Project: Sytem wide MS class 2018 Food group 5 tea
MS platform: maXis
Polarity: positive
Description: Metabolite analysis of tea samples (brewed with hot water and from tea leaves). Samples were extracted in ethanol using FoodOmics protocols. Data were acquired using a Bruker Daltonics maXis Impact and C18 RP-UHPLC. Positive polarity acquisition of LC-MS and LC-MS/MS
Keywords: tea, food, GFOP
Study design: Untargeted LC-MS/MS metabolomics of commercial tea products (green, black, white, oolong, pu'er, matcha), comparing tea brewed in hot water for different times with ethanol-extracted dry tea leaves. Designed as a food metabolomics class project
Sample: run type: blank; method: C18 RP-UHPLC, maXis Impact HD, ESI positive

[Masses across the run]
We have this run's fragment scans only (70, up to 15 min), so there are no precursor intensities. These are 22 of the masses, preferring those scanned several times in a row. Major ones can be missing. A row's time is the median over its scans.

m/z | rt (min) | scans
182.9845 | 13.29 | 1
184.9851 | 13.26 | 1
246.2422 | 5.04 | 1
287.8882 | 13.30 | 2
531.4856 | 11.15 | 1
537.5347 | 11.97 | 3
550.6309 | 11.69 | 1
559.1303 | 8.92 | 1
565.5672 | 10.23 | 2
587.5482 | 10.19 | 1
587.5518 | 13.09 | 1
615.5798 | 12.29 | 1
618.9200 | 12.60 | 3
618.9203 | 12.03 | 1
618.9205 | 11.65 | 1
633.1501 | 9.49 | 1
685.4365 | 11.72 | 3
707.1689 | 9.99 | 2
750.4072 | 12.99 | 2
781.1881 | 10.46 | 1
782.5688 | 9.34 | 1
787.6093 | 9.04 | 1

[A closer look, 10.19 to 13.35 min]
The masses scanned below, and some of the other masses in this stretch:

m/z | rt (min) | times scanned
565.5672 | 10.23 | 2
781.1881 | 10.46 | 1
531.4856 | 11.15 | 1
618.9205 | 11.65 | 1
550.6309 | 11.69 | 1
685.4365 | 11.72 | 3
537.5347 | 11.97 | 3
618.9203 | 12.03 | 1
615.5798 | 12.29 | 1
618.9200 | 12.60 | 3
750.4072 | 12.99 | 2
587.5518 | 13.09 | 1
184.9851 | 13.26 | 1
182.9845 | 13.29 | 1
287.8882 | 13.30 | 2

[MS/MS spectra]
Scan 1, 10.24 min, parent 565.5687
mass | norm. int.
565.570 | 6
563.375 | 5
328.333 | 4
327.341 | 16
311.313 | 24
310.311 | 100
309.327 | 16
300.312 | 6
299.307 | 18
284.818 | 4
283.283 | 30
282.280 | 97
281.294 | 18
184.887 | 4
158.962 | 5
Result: [M+H]+ of C36H72N2O2; probably N-[2-(hexadecanoylamino)ethyl]octadecanamide, CCCCCCCCCCCCCCCCCC(=O)NCCNC(=O)CCCCCCCCCCCCCCC or a near isomer. Confidence 0.73. Class: Fatty Acyls.
Annotated peaks:
565.570 C36H73N2O2+ (precursor)
310.311 C20H40NO+
309.327 C20H41N2+
299.307 C18H39N2O+
282.280 C18H36NO+
281.294 C18H37N2+

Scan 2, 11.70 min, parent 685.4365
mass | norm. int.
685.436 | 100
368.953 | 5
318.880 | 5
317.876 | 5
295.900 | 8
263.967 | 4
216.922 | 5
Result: The ion is C42H63NaO4P+. Another ion of the same compound would help confirm this.

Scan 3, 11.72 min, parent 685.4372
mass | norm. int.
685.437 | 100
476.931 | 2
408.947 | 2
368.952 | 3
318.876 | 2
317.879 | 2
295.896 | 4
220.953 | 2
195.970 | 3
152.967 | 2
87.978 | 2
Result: The ion is C42H63NaO4P+. Another ion of the same compound would help confirm this.

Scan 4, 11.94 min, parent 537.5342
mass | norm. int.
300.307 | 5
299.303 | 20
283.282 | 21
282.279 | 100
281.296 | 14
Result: Tentatively N-[2-(hexadecanoylamino)ethyl]hexadecanamide, CCCCCCCCCCCCCCCC(=O)NCCNC(=O)CCCCCCCCCCCCCCC or a related isomer (C34H68N2O2, [M+H]+). Confidence 0.68. Class: Fatty Acyls.
Annotated peaks:
299.303 C18H39N2O+
282.279 C18H36NO+
281.296 C18H37N2+

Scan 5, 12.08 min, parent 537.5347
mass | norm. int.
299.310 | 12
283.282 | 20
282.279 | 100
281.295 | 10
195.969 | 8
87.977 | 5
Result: Tentatively N-[2-(hexadecanoylamino)ethyl]hexadecanamide, CCCCCCCCCCCCCCCC(=O)NCCNC(=O)CCCCCCCCCCCCCCC or a related isomer (C34H68N2O2, [M+H]+). Confidence 0.67. Class: Fatty Acyls.
Annotated peaks:
282.279 C18H36NO+
281.295 C18H37N2+

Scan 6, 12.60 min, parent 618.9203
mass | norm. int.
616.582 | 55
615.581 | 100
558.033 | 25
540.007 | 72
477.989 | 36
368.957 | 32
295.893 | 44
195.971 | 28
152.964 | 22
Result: Reads as inorganic or metal-containing ion. Confidence 0.80.

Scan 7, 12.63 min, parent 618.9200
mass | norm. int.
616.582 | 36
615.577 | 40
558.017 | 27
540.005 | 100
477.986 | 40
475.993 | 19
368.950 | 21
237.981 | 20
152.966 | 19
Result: Reads as inorganic or metal-containing ion. A better scan would help confirm this. Confidence 0.78.

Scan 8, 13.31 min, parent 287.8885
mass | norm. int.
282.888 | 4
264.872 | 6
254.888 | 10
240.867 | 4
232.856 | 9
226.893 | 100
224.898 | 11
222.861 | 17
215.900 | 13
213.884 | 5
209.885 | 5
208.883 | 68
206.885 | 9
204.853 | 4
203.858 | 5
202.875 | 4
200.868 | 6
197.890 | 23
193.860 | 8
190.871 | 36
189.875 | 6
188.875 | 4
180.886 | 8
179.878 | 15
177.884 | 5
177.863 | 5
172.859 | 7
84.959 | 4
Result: Reads as inorganic or metal-containing ion. Confidence 0.80.

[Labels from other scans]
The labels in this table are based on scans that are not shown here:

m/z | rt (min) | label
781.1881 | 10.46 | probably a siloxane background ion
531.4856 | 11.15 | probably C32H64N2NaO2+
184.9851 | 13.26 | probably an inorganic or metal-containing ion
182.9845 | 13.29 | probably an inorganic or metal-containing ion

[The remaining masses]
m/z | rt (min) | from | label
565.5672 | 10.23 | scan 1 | likely N-[2-(hexadecanoylamino)ethyl]octadecanamide or an isomer, C36H72N2O2 [M+H]+, usually a lab contaminant
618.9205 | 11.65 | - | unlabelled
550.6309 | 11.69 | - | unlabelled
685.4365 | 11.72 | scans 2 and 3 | probably C42H63NaO4P+
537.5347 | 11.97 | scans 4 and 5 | tentatively N-[2-(hexadecanoylamino)ethyl]hexadecanamide or an isomer, C34H68N2O2 [M+H]+, usually a lab contaminant
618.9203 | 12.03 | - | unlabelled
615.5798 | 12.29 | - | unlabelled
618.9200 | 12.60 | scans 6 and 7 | probably an inorganic or metal-containing ion
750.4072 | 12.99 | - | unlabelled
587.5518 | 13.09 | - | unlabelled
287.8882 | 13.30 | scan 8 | probably an inorganic or metal-containing ion